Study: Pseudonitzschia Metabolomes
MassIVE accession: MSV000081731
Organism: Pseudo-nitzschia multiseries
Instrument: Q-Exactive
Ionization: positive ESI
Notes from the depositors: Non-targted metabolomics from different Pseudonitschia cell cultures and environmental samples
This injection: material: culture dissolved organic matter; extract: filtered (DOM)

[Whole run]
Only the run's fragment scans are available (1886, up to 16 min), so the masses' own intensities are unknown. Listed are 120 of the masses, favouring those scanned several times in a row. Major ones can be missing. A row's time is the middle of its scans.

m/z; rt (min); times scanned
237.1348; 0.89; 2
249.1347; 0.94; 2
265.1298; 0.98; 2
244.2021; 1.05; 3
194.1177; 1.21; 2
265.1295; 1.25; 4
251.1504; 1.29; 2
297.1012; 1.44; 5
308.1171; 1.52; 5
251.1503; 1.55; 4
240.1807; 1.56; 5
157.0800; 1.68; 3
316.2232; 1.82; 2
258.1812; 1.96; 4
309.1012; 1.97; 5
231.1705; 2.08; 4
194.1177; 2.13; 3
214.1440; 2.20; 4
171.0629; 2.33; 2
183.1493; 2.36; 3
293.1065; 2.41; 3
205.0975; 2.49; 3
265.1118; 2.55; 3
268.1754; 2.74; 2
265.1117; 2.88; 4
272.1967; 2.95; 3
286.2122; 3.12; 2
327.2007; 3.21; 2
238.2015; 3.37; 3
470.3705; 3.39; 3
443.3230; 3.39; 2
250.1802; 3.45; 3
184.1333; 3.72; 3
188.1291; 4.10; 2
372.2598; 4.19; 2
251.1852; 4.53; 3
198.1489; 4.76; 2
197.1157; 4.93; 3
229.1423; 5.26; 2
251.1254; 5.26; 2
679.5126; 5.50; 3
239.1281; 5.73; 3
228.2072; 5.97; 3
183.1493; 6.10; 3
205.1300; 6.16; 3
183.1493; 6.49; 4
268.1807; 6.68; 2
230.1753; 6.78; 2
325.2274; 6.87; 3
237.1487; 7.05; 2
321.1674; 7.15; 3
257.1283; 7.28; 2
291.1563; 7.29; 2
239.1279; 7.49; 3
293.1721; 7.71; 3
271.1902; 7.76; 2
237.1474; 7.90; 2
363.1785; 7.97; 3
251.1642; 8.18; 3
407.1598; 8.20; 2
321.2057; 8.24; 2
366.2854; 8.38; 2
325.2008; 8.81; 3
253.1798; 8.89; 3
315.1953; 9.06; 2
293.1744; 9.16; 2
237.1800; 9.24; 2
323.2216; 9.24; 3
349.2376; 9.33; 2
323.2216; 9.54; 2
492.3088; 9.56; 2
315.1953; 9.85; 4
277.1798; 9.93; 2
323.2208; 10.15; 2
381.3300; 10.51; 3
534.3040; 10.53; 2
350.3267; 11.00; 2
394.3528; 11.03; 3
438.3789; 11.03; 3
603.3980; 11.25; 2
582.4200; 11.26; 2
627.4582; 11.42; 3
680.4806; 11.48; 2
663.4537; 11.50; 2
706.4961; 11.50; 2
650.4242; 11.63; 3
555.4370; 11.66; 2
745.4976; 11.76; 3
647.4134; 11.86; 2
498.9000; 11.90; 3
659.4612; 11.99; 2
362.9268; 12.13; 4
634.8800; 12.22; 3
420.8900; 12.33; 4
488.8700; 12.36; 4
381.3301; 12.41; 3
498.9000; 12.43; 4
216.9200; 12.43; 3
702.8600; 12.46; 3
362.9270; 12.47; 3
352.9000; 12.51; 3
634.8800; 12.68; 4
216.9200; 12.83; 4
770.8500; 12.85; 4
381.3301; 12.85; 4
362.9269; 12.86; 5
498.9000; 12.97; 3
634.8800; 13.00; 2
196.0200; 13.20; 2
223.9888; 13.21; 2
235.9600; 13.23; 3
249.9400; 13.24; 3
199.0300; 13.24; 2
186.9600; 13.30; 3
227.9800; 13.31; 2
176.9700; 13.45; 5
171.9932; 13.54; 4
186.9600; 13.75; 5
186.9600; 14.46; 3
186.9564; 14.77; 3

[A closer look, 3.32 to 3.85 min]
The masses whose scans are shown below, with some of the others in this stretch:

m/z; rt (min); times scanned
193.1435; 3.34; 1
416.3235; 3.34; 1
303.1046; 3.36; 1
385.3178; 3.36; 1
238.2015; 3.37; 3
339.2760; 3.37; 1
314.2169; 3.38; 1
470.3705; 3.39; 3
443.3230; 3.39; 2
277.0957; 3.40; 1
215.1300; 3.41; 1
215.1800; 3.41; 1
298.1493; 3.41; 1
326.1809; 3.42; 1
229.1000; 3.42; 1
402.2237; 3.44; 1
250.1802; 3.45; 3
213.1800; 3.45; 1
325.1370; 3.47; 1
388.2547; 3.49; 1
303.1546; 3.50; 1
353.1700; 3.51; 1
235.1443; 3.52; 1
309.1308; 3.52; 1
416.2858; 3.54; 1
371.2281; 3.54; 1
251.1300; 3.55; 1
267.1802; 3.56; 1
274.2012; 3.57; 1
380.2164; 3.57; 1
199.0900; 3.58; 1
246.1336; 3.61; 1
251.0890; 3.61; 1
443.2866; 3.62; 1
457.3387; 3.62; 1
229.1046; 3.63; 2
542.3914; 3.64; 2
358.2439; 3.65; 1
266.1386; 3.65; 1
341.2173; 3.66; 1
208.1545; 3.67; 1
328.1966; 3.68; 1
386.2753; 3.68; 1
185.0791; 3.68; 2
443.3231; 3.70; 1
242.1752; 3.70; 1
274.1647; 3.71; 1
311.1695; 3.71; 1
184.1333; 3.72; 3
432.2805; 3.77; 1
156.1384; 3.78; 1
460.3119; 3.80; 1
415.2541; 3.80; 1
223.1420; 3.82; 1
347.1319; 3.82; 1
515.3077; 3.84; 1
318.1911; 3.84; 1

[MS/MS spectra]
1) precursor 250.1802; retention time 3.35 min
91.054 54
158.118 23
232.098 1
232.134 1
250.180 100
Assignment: Ion C15H24NO2+, likely [M]+ of C15H24NO2; structure open.
Fragment ions: 91.054: C7H7+ (C8H17NO2 lost); 158.118: C8H16NO2+ (C7H8 lost); 250.180: C15H24NO2+ (precursor)
Structure candidates, most likely first: C[N+](C)(CCCCCC(=O)O)Cc1ccccc1 as [M]+ (in silico) 0.21; 8-(benzylamino)octanoic acid, O=C(O)CCCCCCCNCc1ccccc1 as [M+H]+ 0.03; not listed 0.76

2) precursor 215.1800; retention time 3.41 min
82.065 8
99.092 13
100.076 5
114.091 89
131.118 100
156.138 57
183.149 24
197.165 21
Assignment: No formula scored well. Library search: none.

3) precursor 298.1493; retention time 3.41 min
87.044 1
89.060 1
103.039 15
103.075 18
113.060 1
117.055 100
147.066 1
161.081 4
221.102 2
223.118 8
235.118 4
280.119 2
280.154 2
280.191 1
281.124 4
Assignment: Tentatively COC(=O)COCCOCCOCCOCC(=O)O (C11H20O8, [M+NH4]+). Likely class: Carboxylic acids and derivatives.
Fragment ions: 103.039: C4H7O3+ (C7H17NO5 lost); 103.075: C5H11O2+ (C6H13NO6 lost); 117.055: C5H9O3+ (C6H15NO5 lost); 161.081: C7H13O4+ (C4H11NO4 lost); 223.118: C9H19O6+ (C2H5NO2 lost)
Structure candidates for C11H20O8 [M+NH4]+, most likely first: COC(=O)COCCOCCOCCOCC(=O)O 0.57; not listed 0.43

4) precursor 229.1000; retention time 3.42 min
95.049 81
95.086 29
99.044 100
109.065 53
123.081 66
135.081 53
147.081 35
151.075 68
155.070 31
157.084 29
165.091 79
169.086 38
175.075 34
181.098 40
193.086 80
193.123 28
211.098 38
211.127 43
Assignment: Precursor loses HCl to 193.123, CH4S to 181.098. By mass alone: 135.081 C9H11O+, 123.081 C8H11O+, 109.065 C7H9O+, 99.044 C5H7O2+, 95.086 C7H11+, 95.049 C6H7O+. No formula scored well. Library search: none.

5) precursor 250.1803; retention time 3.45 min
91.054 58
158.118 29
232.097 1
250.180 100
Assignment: Ion C15H24NO2+, likely [M]+ of C15H24NO2; structure open.
Fragment ions: 91.054: C7H7+ (C8H17NO2 lost); 158.118: C8H16NO2+ (C7H8 lost); 250.180: C15H24NO2+ (precursor)
Structure candidates, most likely first: C[N+](C)(CCCCCC(=O)O)Cc1ccccc1 as [M]+ (in silico) 0.21; 8-(benzylamino)octanoic acid, O=C(O)CCCCCCCNCc1ccccc1 as [M+H]+ 0.03; not listed 0.76

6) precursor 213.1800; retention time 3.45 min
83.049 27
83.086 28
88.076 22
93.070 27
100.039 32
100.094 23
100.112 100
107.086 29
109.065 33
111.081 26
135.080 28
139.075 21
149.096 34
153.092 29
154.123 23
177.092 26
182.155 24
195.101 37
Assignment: No formula scored well. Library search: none.

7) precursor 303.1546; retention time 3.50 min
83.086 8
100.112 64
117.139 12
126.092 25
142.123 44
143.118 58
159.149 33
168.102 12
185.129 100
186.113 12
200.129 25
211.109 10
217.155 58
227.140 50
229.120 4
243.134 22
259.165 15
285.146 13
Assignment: Precursor loses CO2 to 259.165, C2H4O2 to 243.134, C3H2O3 to 217.155. Tentative formulas, best first: C13H23N2O6+ 0.89. Top candidate: [M+H]+ of C13H22N2O6. Under C13H23N2O6+: assigned product ions: 285.146 C13H21N2O5+, 259.165 C12H23N2O4+, 243.134 C11H19N2O4+, 229.120 C10H17N2O4+, 227.140 C11H19N2O3+, 217.155 C10H21N2O3+, 211.109 C10H15N2O3+, 200.129 C10H18NO3+, 186.113 C9H16NO3+, 185.129 C9H17N2O2+, 168.102 C9H14NO2+, 159.149 C8H19N2O+, 143.118 C7H15N2O+, 142.123 C8H16NO+, 126.092 C7H12NO+, 117.139 C6H17N2+, 100.112 C6H14N+, 83.086 C6H11+. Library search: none.

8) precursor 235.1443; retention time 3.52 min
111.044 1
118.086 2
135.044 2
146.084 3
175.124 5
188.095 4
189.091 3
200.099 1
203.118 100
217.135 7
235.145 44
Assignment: Ion C13H19N2O2+, likely [M+H]+ of C13H18N2O2; structure open.
Fragment ions: 175.124: C11H15N2+ (C2H4O2 lost); 203.118: C12H15N2O+ (CH4O lost); 235.145: C13H19N2O2+ (precursor)

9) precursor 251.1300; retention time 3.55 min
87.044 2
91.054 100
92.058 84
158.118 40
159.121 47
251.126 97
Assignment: By mass alone: 91.054 C7H7+. No formula scored well. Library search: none.

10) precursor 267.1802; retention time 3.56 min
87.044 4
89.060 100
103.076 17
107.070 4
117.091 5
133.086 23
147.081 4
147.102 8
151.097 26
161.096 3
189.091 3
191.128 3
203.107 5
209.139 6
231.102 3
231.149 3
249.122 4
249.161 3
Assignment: Ion C12H27O6+, likely [M+H]+ of C12H26O6; structure open. Likely class: Organooxygen compounds.
Fragment ions: 87.044: C4H7O2+; 89.060: C4H9O2+ (C8H18O4 lost); 103.076: C5H11O2+ (C7H16O4 lost); 107.070: C4H11O3+ (C8H16O3 lost); 117.091: C6H13O2+ (C6H14O4 lost); 133.086: C6H13O3+ (C6H14O3 lost); 147.102: C7H15O3+ (C5H12O3 lost); 151.097: C6H15O4+ (C6H12O2 lost); 209.139: C9H21O5+ (C3H6O lost)
Structure candidates for C12H26O6 [M+H]+, most likely first: CC(CO)OCC(C)OCCOCCOCCO (in silico) 0.08; CC(CO)OC(C)COCCOCCOCCO (in silico) 0.04; CC(O)COC(C)COCCOCCOCCO (in silico) 0.03; not listed 0.85

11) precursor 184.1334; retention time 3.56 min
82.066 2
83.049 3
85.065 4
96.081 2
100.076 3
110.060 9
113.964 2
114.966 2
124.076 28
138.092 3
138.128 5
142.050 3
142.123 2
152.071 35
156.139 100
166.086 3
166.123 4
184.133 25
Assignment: Ion formula C10H18NO2+; adduct and structure open.
Fragment ions: 110.060: C6H8NO+ (C4H10O lost); 124.076: C7H10NO+ (C3H8O lost); 138.128: C9H16N+ (CH2O2 lost); 156.139: C9H18NO+ (CO lost); 184.133: C10H18NO2+ (precursor)

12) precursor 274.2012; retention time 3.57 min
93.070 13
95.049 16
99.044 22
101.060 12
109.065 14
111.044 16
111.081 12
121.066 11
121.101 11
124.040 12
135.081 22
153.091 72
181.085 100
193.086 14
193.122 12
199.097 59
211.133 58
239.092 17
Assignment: Best ion formula, uncertain: C14H28NO4+. The call may need more than this one scan.

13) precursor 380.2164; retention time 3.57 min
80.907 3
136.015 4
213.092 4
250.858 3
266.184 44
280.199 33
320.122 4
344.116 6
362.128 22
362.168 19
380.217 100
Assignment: Ion C17H31N3NaO5+, likely [M+Na]+ of C17H31N3O5; structure open.
Fragment ions: 213.092: C14H13O2+; 266.184: C12H25N3NaO2+ (C5H6O3 lost); 280.199: C13H27N3NaO2+ (C4H4O3 lost); 380.217: C17H31N3NaO5+ (precursor)

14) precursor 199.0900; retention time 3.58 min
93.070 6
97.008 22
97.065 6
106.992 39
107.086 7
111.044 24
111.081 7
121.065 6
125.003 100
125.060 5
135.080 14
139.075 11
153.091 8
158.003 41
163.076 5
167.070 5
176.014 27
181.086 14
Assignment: By mass alone: 135.080 C9H11O+, 121.065 C8H9O+, 111.081 C7H11O+, 107.086 C8H11+, 97.065 C6H9O+, 93.070 C7H9+. No formula scored well. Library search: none.

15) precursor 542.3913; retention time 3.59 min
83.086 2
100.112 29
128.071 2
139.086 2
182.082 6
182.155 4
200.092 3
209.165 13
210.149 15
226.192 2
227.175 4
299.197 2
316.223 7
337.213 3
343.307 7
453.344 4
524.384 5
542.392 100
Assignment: Ion C27H52N5O6+, likely [M+H]+ of C27H51N5O6; structure open. Likely class: Carboxylic acids and derivatives.
Fragment ions: 83.086: C6H11+; 100.112: C6H14N+; 128.071: C6H10NO2+; 139.086: C7H11N2O+; 182.082: C9H12NO3+; 182.155: C11H20NO+; 200.092: C9H14NO4+; 209.165: C12H21N2O+; 210.149: C12H20NO2+; 226.192: C12H24N3O+; 227.175: C12H23N2O2+; 299.197: C15H27N2O4+; 316.223: C15H30N3O4+; 337.213: C18H29N2O4+; 343.307: C18H39N4O2+ (C9H13NO4 lost); 453.344: C24H45N4O4+ (C3H7NO2 lost); 542.392: C27H52N5O6+ (precursor)

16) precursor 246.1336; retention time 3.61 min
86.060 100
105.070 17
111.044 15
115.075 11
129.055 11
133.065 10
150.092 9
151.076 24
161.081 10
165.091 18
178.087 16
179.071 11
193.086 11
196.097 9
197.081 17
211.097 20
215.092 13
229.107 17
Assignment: Ion C11H20NO5+, likely [M+H]+ of C11H19NO5; structure open.
Fragment ions: 86.060: C4H8NO+ (C7H12O4 lost); 105.070: C8H9+; 111.044: C6H7O2+ (C5H13NO3 lost); 115.075: C6H11O2+ (C5H9NO3 lost); 129.055: C6H9O3+ (C5H11NO2 lost); 133.065: C9H9O+; 150.092: C9H12NO+; 151.076: C9H11O2+; 161.081: C7H13O4+ (C4H7NO lost); 165.091: C10H13O2+; 178.087: C10H12NO2+; 179.071: C10H11O3+; 193.086: C11H13O3+ (2 H2O + NH3 lost); 196.097: C10H14NO3+; 197.081: C10H13O4+; 211.097: C11H15O4+ (H2O + NH3 lost); 215.092: C10H15O5+ (CH5N lost); 229.107: C11H17O5+ (NH3 lost)
Structure candidates for C11H19NO5 [M+H]+, most likely first: O=C(O)CCCCCC(=O)NCCCC(=O)O (in silico) 0.16; not listed 0.84

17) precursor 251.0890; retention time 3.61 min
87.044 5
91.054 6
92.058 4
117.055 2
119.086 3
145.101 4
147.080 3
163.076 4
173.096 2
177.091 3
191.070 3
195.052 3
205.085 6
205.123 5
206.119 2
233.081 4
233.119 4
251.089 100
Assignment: Best ion formula, uncertain: C11H16NaO5+.
Fragment ions: 87.044: C4H7O2+ (C7H9NaO3 lost); 91.054: C7H7+ (C4H9NaO5 lost); 117.055: C5H9O3+ (C6H7NaO2 lost); 119.086: C9H11+ (C2H5NaO5 lost); 147.080: C10H11O+; 163.076: C10H11O2+; 177.091: C11H13O2+; 191.070: C11H11O3+; 251.089: C11H16NaO5+ (precursor)

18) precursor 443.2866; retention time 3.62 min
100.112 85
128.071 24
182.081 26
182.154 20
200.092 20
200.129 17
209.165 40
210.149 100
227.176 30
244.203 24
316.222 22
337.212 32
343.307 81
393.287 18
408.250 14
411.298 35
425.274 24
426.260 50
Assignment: Ion C21H39N4O6+, likely [M+H]+ of C21H38N4O6; structure open.
Fragment ions: 100.112: C6H14N+; 128.071: C6H10NO2+; 182.081: C9H12NO3+; 182.154: C11H20NO+; 200.092: C9H14NO4+; 200.129: C10H18NO3+; 209.165: C12H21N2O+; 210.149: C12H20NO2+; 227.176: C12H23N2O2+; 244.203: C12H26N3O2+ (C9H13NO4 lost); 337.212: C18H29N2O4+ (C3H10N2O2 lost); 343.307: C18H39N4O2+ (C3O4 lost); 408.250: C21H34N3O5+ (H2O + NH3 lost); 426.260: C21H36N3O6+ (NH3 lost)

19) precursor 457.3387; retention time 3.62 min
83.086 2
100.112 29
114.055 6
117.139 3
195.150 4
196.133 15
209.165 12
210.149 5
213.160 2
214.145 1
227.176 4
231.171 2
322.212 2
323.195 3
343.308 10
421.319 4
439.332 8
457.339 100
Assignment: Ion C23H45N4O5+, likely [M+H]+ of C23H44N4O5; structure open.
Fragment ions: 83.086: C6H11+; 100.112: C6H14N+; 114.055: C5H8NO2+; 117.139: C6H17N2+; 195.150: C11H19N2O+; 196.133: C11H18NO2+; 209.165: C12H21N2O+; 210.149: C12H20NO2+; 213.160: C11H21N2O2+; 214.145: C11H20NO3+; 227.176: C12H23N2O2+; 231.171: C11H23N2O3+; 343.308: C18H39N4O2+ (C5H6O3 lost); 421.319: C23H41N4O3+ (2 H2O lost); 457.339: C23H45N4O5+ (precursor)

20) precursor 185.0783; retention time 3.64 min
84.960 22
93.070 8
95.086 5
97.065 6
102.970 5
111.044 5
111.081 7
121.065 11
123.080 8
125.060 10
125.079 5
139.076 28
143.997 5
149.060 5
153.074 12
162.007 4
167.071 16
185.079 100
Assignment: Best ion formula, uncertain: C7H14NaO4+. This ion alone may not settle the call.

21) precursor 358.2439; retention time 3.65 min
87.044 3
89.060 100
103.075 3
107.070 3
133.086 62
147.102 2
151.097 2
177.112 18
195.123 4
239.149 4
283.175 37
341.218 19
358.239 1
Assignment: Ion C15H36NO8+, likely [M+NH4]+ of C15H32O8; structure open. Likely class: Organooxygen compounds.
Fragment ions: 89.060: C4H9O2+; 133.086: C6H13O3+; 177.112: C8H17O4+; 195.123: C8H19O5+ (C7H17NO3 lost); 239.149: C10H23O6+ (C5H13NO2 lost); 283.175: C12H27O7+ (C3H9NO lost); 341.218: C15H33O8+ (NH3 lost)

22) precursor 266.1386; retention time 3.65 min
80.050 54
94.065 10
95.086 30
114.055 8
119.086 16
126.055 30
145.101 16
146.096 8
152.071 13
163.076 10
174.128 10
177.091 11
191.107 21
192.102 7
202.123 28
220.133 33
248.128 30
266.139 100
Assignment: Ion formula C14H20NO4+; adduct and structure open.
Fragment ions: 80.050: C5H6N+ (C9H14O4 lost); 94.065: C6H8N+ (C8H12O4 lost); 95.086: C7H11+ (C7H9NO4 lost); 114.055: C5H8NO2+ (C9H12O2 lost); 119.086: C9H11+ (C5H9NO4 lost); 126.055: C6H8NO2+ (C8H12O2 lost); 145.101: C11H13+ (C3H7NO4 lost); 146.096: C10H12N+ (C4H8O4 lost); 152.071: C8H10NO2+ (C6H10O2 lost); 163.076: C10H11O2+ (C4H9NO2 lost); 174.128: C12H16N+ (C2H4O4 lost); 177.091: C11H13O2+ (C3H7NO2 lost); 191.107: C12H15O2+ (C2H5NO2 lost); 192.102: C11H14NO2+ (C3H6O2 lost); 202.123: C13H16NO+ (CH2O2 + H2O lost); 220.133: C13H18NO2+ (CH2O2 lost); 248.128: C14H18NO3+ (H2O lost); 266.139: C14H20NO4+ (precursor)

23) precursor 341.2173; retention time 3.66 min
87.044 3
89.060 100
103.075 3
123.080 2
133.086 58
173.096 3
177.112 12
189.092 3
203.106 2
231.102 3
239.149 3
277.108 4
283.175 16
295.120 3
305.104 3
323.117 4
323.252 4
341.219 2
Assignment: Appears at about the same time as scan 21, and together they fit one molecule, C15H32O8, as [M+NH4]+ there and [M+H]+ here. So this ion is probably C15H33O8+.
Fragment ions: 89.060: C4H9O2+; 133.086: C6H13O3+; 177.112: C8H17O4+ (C7H16O4 lost); 283.175: C12H27O7+ (C3H6O lost); 341.219: C15H33O8+ (precursor)
Structure candidates for C15H32O8 [M+H]+, most likely first: CC(O)COCCOCCOCCOCCOCCOCCO 0.26; COCCOCCOCCOCCOCCOCCOCCO 0.21; OCCCOCCOCCOCCOCCOCCOCCO 0.10; CC(CO)OCCOCCOCCOCCOCCOCCO (in silico) 0.08; not listed 0.35

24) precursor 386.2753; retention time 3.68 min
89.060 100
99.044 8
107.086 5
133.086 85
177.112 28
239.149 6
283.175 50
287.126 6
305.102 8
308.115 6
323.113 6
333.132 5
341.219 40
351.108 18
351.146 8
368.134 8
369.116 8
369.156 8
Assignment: Best ion formula, uncertain: C17H40NO8+.
Fragment ions: 89.060: C4H9O2+; 99.044: C5H7O2+; 107.086: C8H11+; 133.086: C6H13O3+; 177.112: C8H17O4+; 239.149: C10H23O6+ (C7H17NO2 lost); 283.175: C12H27O7+ (C5H13NO lost); 341.219: C15H33O8+ (C2H7N lost)
Structure candidates for C17H36O8 [M+NH4]+, most likely first: CC(C)OCCOCCOCCOCCOCCOCCOCCO 0.34; not listed 0.66

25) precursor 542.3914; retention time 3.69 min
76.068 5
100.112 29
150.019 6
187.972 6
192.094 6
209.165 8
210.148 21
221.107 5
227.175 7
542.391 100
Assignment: Ion formula C27H52N5O6+; adduct and structure open. Likely class: Carboxylic acids and derivatives. This scan alone may not settle the call.
Fragment ions: 100.112: C6H14N+; 150.019: C7H4NO3+; 192.094: C15H12+•; 209.165: C12H21N2O+; 210.148: C12H20NO2+; 221.107: C15H13N2+; 227.175: C12H23N2O2+; 542.391: C27H52N5O6+ (precursor)

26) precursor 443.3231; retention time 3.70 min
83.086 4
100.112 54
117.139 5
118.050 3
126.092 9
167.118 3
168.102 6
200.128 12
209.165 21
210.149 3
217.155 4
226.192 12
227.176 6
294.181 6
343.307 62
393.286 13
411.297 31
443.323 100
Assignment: Ion C22H43N4O5+, likely [M+H]+ of C22H42N4O5; structure open. Likely class: Carboxylic acids and derivatives.
Fragment ions: 83.086: C6H11+; 100.112: C6H14N+; 117.139: C6H17N2+; 118.050: C4H8NO3+; 126.092: C7H12NO+; 167.118: C9H15N2O+; 168.102: C9H14NO2+; 200.128: C10H18NO3+; 209.165: C12H21N2O+; 210.149: C12H20NO2+; 217.155: C10H21N2O3+; 226.192: C12H24N3O+; 227.176: C12H23N2O2+; 343.307: C18H39N4O2+ (C4H4O3 lost); 393.286: C21H37N4O3+; 411.297: C21H39N4O4+ (CH4O lost); 443.323: C22H43N4O5+ (precursor)
Structure candidates for C22H42N4O5 [M+H]+, most likely first: COC(=O)CC(=O)NCCCCCCNC(=O)CCCCC(=O)NCCCCCCN (in silico) 0.16; not listed 0.84

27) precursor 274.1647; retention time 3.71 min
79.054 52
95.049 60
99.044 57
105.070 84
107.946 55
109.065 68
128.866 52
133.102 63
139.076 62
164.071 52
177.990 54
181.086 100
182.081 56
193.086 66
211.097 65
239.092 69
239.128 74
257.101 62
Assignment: Ion C13H24NO5+, likely [M+NH4]+ of C13H20O5; structure open. This scan alone may not settle the call.
Fragment ions: 79.054: C6H7+ (C7H17NO5 lost); 95.049: C6H7O+ (C7H17NO4 lost); 99.044: C5H7O2+ (C8H17NO3 lost); 105.070: C8H9+; 109.065: C7H9O+ (C6H15NO4 lost); 133.102: C10H13+; 139.076: C8H11O2+ (C5H13NO3 lost); 181.086: C10H13O3+; 193.086: C11H13O3+; 211.097: C11H15O4+; 239.128: C13H19O4+ (H2O + NH3 lost)

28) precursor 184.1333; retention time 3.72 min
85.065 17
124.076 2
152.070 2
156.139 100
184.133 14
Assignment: Ion formula C10H18NO2+; adduct and structure open.
Fragment ions: 85.065: C5H9O+ (C5H9NO lost); 156.139: C9H18NO+ (CO lost); 184.133: C10H18NO2+ (precursor)

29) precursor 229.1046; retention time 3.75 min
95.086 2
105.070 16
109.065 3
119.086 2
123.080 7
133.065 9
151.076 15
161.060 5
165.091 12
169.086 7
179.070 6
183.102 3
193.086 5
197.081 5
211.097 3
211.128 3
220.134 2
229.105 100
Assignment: Ion C9H18NaO5+, likely [M+Na]+ of C9H18O5; structure open.
Fragment ions: 95.086: C7H11+; 105.070: C8H9+; 109.065: C7H9O+; 119.086: C9H11+; 123.080: C8H11O+; 133.065: C9H9O+; 151.076: C9H11O2+; 169.086: C9H13O3+; 229.105: C9H18NaO5+ (precursor)

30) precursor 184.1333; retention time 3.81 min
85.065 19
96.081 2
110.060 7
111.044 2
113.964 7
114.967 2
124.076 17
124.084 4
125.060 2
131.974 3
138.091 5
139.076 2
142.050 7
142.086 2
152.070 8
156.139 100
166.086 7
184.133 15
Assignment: Ion formula C10H18NO2+; adduct and structure open.
Fragment ions: 85.065: C5H9O+ (C5H9NO lost); 110.060: C6H8NO+ (C4H10O lost); 124.076: C7H10NO+ (C3H8O lost); 138.091: C8H12NO+ (C2H6O lost); 156.139: C9H18NO+ (CO lost); 184.133: C10H18NO2+ (precursor)

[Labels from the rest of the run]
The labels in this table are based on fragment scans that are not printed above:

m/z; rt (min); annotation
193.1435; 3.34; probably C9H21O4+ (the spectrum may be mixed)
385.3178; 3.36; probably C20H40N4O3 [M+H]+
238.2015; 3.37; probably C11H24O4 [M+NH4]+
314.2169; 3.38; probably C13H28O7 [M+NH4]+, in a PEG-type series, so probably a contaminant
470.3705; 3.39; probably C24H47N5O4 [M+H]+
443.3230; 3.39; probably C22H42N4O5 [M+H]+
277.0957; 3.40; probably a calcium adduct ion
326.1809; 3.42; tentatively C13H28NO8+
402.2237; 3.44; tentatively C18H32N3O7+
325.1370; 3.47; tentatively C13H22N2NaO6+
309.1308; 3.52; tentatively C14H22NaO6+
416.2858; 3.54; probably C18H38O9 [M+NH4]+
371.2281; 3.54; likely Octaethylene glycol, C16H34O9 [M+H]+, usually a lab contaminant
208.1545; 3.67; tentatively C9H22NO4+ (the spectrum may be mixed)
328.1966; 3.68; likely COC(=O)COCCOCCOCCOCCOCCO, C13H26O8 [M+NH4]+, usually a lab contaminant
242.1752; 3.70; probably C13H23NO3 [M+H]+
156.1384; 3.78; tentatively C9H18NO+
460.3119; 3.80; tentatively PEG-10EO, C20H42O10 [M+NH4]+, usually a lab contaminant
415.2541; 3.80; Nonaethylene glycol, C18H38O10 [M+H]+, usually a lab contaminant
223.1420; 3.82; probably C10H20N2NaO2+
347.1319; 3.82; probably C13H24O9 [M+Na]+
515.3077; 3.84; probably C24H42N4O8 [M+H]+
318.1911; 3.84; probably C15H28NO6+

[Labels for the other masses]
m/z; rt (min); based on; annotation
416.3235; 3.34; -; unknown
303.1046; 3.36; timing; probably [M+Na]+ of the molecule that gives 298.1493 (tentatively COC(=O)COCCOCCOCCOCC(=O)O), usually a lab contaminant
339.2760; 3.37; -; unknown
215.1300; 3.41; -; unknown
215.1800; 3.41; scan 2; unknown
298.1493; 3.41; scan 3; tentatively COC(=O)COCCOCCOCCOCC(=O)O, C11H20O8 [M+NH4]+, usually a lab contaminant
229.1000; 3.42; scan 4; unknown
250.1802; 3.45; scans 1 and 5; probably C15H24NO2 [M]+
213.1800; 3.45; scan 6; unknown
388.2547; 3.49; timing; probably [M+NH4]+ of the molecule that gives 371.2281 (likely Octaethylene glycol), usually a lab contaminant
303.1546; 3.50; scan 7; unknown
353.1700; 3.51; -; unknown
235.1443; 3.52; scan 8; probably C13H18N2O2 [M+H]+
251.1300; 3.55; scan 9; unknown
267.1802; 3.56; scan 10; probably C12H26O6 [M+H]+
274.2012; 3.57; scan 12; tentatively C14H28NO4+
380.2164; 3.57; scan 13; probably C17H31N3O5 [M+Na]+
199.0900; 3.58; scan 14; unknown
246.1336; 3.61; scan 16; probably C11H19NO5 [M+H]+
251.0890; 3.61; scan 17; tentatively C11H16NaO5+
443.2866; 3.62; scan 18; probably C21H38N4O6 [M+H]+
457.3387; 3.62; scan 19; probably C23H44N4O5 [M+H]+
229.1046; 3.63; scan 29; probably C9H18O5 [M+Na]+
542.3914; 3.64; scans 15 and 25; probably C27H51N5O6 [M+H]+
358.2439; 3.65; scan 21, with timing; probably [M+NH4]+ of the molecule that gives 341.2173 (C15H32O8)
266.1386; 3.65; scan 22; C14H20NO4+
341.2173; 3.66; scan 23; probably C15H32O8 [M+H]+
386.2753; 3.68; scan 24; tentatively C17H40NO8+
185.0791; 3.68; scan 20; tentatively C7H14NaO4+
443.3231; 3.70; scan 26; probably C22H42N4O5 [M+H]+
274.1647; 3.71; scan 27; probably C13H20O5 [M+NH4]+
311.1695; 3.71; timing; probably [M+H]+ of the molecule that gives 328.1966 (likely COC(=O)COCCOCCOCCOCCOCCO), usually a lab contaminant
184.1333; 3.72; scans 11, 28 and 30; C10H18NO2+
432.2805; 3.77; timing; probably [M+NH4]+ of the molecule that gives 415.2541 (Nonaethylene glycol), usually a lab contaminant

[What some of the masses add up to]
- At 3.41 min, 2 masses probably come from one molecule, tentatively COC(=O)COCCOCCOCCOCC(=O)O (C11H20O8), usually a lab contaminant: 298.1493 [M+NH4]+ and 303.1046 [M+Na]+.
- At 3.54 min, 2 masses probably come from one molecule, likely Octaethylene glycol (C16H34O9), usually a lab contaminant: 371.2281 [M+H]+ and 388.2547 [M+NH4]+.
- At 3.66 min, 2 masses probably come from one molecule, C15H32O8: 341.2173 [M+H]+ and 358.2439 [M+NH4]+.
- At 3.68 min, 2 masses probably come from one molecule, likely COC(=O)COCCOCCOCCOCCOCCO (C13H26O8), usually a lab contaminant: 328.1966 [M+NH4]+ and 311.1695 [M+H]+.
- At 3.80 min, 2 masses probably come from one molecule, Nonaethylene glycol (C18H38O10), usually a lab contaminant: 415.2541 [M+H]+ and 432.2805 [M+NH4]+.